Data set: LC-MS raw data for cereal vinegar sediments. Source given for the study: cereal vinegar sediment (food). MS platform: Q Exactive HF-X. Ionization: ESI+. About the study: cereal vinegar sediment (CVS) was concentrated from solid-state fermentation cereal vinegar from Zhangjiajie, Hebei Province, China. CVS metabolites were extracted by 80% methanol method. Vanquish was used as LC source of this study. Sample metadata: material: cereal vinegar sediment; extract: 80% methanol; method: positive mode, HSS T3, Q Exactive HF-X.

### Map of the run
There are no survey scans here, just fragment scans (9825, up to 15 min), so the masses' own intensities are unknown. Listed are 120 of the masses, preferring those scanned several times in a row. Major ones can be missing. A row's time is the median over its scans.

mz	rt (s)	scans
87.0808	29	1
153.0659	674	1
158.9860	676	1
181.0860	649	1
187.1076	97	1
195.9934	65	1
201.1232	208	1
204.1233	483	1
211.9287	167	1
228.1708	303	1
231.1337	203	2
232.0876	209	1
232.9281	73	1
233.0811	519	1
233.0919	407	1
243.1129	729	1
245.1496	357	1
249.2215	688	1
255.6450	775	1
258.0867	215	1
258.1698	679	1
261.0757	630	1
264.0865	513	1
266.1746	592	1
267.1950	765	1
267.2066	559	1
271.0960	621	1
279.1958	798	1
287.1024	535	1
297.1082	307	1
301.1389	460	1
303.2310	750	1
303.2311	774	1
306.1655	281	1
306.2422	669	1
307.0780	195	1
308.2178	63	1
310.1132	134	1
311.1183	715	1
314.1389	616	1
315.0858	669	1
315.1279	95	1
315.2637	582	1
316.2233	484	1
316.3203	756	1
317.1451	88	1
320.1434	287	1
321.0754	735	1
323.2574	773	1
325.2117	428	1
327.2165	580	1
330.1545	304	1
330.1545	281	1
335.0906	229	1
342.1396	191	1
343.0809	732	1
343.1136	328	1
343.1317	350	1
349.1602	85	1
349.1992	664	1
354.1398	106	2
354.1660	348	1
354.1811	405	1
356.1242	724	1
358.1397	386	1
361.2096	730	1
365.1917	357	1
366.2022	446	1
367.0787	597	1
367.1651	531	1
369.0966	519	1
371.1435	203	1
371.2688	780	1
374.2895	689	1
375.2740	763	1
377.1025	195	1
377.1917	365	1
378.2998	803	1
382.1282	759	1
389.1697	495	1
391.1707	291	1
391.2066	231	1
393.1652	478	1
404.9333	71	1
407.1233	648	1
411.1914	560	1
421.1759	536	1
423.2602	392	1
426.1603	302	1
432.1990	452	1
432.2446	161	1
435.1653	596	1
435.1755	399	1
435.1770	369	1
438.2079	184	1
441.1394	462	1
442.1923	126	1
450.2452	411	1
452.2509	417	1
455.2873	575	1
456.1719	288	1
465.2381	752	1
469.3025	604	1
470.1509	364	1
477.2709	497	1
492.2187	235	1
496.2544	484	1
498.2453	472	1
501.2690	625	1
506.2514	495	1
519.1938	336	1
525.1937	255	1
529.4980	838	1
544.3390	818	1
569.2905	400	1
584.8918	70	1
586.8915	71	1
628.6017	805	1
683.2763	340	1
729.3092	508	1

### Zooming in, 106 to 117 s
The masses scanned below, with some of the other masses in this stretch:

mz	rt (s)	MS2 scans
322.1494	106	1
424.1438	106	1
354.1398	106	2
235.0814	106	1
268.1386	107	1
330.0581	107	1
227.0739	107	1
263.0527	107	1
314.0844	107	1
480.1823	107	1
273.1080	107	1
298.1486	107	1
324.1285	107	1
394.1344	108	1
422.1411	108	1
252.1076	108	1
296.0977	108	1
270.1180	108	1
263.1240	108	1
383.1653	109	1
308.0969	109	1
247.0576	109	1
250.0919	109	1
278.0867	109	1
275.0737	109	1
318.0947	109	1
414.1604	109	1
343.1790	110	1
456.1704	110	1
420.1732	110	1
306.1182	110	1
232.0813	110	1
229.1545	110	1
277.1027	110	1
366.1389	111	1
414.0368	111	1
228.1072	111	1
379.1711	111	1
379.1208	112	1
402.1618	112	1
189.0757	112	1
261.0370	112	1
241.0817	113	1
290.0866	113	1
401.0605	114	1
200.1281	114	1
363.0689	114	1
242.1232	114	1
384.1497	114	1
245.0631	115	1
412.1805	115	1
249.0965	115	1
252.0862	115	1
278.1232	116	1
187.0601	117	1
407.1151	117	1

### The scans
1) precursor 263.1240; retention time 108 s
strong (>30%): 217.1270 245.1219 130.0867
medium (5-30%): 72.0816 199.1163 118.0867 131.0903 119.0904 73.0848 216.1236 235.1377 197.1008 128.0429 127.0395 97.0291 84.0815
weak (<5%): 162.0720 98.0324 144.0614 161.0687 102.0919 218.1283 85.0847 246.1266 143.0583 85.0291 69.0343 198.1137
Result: Fragments with one fitting formula: 130.0867 C6H12NO2+, 127.0395 C6H7O3+, 118.0867 C5H12NO2+, 97.0291 C5H5O2+, 72.0816 C4H10N+.

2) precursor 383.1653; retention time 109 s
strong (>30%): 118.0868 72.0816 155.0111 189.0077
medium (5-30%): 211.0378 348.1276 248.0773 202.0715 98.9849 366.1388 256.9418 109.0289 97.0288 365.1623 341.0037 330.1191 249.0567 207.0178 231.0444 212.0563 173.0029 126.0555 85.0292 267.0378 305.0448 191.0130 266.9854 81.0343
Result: Likely metal adduct ion. Confidence 0.54.

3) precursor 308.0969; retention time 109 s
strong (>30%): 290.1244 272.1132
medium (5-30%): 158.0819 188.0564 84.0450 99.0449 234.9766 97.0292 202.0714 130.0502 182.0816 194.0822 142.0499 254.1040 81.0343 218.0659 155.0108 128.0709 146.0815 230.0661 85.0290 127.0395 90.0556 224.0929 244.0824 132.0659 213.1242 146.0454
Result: Fragments with one fitting formula: 158.0819 C7H12NO3+, 130.0502 C5H8NO3+, 99.0449 C5H7O2+, 97.0292 C5H5O2+, 84.0450 C4H6NO+.

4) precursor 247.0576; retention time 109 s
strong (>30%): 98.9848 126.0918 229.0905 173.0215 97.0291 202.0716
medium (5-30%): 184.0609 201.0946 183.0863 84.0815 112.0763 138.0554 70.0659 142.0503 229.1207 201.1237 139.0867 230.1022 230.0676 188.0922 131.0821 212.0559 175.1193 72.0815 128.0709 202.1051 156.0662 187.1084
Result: Fragments with one fitting formula: 142.0503 C6H8NO3+, 128.0709 C6H10NO2+, 97.0291 C5H5O2+.

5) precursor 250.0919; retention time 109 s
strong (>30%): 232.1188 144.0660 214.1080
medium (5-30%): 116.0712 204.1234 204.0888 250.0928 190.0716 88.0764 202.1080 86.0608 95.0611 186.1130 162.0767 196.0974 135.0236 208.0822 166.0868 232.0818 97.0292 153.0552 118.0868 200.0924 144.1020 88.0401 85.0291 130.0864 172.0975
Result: Neutral losses: C2H4O2 to 190.0716. Ion formula C9H16NO7+; adduct and structure open.

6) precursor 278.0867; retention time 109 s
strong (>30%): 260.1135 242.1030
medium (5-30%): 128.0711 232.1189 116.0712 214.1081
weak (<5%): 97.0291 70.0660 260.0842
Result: Ion formula probably C10H16NO8+. Some main peaks are unassigned, so the spectrum may be mixed.

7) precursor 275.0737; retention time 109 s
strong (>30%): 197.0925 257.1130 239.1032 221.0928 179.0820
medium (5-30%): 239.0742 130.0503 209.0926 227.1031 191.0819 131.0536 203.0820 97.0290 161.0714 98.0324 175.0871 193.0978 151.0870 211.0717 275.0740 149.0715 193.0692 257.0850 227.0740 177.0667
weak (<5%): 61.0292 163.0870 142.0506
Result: Probably not a sample metabolite as such: calcium adduct ion, CaC9H19N2O3S+. Confidence 0.57.

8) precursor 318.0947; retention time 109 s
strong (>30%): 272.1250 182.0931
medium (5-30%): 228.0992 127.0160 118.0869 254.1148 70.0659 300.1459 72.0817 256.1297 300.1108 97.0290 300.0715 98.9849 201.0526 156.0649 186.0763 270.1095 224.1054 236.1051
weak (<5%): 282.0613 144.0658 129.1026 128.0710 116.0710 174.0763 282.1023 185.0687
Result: Ion formula probably C11H21KNO7+. This ion alone may not settle the call.

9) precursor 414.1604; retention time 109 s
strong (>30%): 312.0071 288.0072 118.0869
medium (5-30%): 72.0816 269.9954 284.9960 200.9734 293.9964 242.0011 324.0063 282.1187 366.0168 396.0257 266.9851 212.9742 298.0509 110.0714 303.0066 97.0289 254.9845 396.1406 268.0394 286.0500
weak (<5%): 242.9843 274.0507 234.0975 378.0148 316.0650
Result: Fragments with one fitting formula: 118.0869 C5H12NO2+, 110.0714 C5H8N3+, 97.0289 C5H5O2+, 72.0816 C4H10N+.

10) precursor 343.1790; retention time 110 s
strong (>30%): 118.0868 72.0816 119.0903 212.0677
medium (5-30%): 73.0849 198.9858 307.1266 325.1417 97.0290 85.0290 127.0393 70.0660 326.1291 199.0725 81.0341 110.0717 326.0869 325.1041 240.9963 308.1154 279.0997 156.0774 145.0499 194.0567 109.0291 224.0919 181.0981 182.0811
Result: Fragments with one fitting formula: 127.0393 C6H7O3+, 118.0868 C5H12NO2+, 97.0290 C5H5O2+, 85.0290 C4H5O2+, 72.0816 C4H10N+.

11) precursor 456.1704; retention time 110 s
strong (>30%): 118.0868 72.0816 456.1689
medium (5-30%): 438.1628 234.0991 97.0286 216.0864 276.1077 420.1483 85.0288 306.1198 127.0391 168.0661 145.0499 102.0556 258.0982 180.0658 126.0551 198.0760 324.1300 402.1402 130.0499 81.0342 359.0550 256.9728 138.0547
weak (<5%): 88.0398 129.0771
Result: Neutral losses: H2O to 438.1628, C6H12O6 to 276.1077. Likely formula C17H29NO13 ([M+H]+, ion C17H30NO13+). Confidence 0.85.

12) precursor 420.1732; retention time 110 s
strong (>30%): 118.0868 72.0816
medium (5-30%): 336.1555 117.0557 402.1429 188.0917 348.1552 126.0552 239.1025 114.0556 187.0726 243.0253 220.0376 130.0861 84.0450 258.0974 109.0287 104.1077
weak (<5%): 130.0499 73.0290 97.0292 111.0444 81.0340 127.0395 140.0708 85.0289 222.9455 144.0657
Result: Fragments with one fitting formula: 126.0552 C6H8NO2+, 118.0868 C5H12NO2+, 117.0557 C5H9O3+, 114.0556 C5H8NO2+, 72.0816 C4H10N+.

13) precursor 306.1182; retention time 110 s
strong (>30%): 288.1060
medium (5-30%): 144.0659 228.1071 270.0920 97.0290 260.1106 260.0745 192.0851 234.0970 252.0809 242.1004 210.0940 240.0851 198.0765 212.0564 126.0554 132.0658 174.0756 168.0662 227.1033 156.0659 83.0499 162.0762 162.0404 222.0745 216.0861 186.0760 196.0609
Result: Neutral losses: C6H10O5 to 144.0659. Ion formula probably C12H20NO8+.

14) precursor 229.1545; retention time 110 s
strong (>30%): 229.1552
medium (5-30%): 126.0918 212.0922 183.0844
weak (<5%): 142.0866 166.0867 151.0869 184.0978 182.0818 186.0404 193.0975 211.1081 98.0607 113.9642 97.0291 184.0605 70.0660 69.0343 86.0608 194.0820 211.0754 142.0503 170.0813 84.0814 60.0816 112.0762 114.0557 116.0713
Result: Neutral losses: C2H7N to 184.0978, C3H9N to 170.0813. [M]+ of C11H21N2O3; best candidate, uncertain: Tmap, CC(C(=O)N1CCCC1C(=O)[O-])[N+](C)(C)C. This spectrum alone may not be enough to confirm it. Confidence 0.54.
Ranked candidates for C11H20N2O3 [M]+: 54% Tmap, CC(C(=O)N1CCCC1C(=O)[O-])[N+](C)(C)C | 46% other

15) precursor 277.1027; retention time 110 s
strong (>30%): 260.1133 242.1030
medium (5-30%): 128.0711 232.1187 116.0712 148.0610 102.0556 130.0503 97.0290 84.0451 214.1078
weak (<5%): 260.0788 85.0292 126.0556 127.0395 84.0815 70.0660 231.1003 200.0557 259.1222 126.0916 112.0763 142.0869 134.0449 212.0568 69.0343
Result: Ion formula probably C10H17N2O7+. Some main peaks are unassigned, so the spectrum may be mixed.

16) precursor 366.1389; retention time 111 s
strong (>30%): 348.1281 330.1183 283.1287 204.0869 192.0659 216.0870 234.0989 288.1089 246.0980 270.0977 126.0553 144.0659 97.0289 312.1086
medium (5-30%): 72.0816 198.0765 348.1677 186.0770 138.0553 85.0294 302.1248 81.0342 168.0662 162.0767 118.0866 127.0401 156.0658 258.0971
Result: Neutral losses: 2 H2O to 330.1183, 3 H2O to 312.1086, C5H8O4 to 234.0989, C6H10O5 to 204.0869. Fragments with one fitting formula: 144.0659 C6H10NO3+, 138.0553 C7H8NO2+, 126.0553 C6H8NO2+, 97.0289 C5H5O2+, 72.0816 C4H10N+.

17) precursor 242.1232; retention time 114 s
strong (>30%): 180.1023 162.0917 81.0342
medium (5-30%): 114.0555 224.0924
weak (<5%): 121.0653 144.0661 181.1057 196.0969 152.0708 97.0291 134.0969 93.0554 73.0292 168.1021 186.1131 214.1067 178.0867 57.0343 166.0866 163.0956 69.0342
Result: Fragments with one fitting formula: 114.0555 C5H8NO2+, 81.0342 C5H5O+.

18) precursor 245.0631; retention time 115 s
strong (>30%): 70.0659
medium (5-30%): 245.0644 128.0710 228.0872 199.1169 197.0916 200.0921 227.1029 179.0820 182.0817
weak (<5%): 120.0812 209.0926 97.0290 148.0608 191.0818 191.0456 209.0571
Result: Unknown.

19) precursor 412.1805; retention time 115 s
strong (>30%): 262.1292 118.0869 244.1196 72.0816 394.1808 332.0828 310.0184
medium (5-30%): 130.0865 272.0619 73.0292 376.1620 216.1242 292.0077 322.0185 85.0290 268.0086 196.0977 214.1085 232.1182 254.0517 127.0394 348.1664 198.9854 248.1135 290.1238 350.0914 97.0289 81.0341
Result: Neutral losses: 2 H2O to 376.1620, C6H12O6 to 232.1182. Likely formula C16H29NO11 ([M+H]+, ion C16H30NO11+). Confidence 0.89.

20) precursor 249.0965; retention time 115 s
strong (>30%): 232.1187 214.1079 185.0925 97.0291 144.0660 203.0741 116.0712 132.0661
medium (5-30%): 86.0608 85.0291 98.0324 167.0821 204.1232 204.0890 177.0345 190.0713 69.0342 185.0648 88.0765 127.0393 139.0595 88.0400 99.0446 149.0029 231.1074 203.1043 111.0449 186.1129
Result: Neutral losses: C6H12O6 to 69.0342. Fragments with one fitting formula: 144.0660 C6H10NO3+, 132.0661 C5H10NO3+, 116.0712 C5H10NO2+, 97.0291 C5H5O2+, 86.0608 C4H8NO+.

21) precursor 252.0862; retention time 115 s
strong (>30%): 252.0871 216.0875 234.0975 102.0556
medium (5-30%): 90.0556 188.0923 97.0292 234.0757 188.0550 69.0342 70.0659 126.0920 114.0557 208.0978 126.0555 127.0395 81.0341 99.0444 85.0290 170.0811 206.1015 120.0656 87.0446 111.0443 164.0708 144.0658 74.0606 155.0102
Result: Neutral losses: H2O to 234.0757, CO2 to 208.0978. Ion formula probably C12H14NO5+. This ion alone may not settle the call.

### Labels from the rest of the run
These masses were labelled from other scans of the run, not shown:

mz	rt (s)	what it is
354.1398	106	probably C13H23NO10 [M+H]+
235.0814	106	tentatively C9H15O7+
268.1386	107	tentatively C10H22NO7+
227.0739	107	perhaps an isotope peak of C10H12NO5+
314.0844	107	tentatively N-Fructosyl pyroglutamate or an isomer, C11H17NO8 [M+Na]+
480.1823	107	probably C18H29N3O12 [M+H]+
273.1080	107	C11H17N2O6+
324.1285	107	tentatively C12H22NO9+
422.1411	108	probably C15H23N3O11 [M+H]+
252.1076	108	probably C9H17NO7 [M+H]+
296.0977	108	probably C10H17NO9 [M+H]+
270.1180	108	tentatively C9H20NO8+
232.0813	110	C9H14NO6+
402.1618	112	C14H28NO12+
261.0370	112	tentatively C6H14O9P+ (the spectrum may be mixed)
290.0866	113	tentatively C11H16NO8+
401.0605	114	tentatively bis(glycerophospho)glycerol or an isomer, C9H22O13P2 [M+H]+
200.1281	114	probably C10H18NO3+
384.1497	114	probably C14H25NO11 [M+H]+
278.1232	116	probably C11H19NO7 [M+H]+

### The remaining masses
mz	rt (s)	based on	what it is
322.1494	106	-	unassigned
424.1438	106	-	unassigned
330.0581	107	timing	probably [M+K]+ of the molecule that gives 314.0844 (tentatively N-Fructosyl pyroglutamate or an isomer)
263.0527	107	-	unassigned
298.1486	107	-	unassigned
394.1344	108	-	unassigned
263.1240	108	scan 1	unassigned
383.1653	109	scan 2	probably a metal adduct ion
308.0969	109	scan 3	unassigned
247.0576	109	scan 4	unassigned
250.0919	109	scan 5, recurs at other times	probably C9H16NO7+ (perhaps background, or a peak's tail)
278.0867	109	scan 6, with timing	probably [M+H-H2O]+ of the molecule that gives 296.0977 (C10H17NO9)
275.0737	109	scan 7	probably a calcium adduct ion
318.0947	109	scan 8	tentatively C11H21KNO7+
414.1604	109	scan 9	unassigned
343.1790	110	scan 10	unassigned
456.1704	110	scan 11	probably C17H29NO13 [M+H]+
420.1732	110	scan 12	unassigned
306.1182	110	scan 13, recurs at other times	tentatively C12H20NO8+ (perhaps background, or a peak's tail)
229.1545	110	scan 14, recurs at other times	tentatively Tmap, C11H21N2O3 [M]+ (perhaps background, or a peak's tail)
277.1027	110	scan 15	tentatively C10H17N2O7+ (the spectrum may be mixed)
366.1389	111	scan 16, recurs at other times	unassigned (perhaps background, or a peak's tail)
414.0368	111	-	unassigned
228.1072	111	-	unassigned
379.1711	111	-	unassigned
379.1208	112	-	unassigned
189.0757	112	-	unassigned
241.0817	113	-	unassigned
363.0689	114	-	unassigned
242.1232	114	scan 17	unassigned
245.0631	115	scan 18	unassigned
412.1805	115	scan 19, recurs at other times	probably C16H29NO11 [M+H]+ (perhaps background, or a peak's tail)
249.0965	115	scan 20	unassigned
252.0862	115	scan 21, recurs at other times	tentatively C12H14NO5+ (perhaps background, or a peak's tail)
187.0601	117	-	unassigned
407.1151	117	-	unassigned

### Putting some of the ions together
- At 107 s, 2 masses probably come from one molecule, tentatively N-Fructosyl pyroglutamate or an isomer (C11H17NO8): 314.0844 [M+Na]+ and 330.0581 [M+K]+.
- At 108 s, 2 masses probably come from one molecule, C10H17NO9: 296.0977 [M+H]+ and 278.0867 [M+H-H2O]+.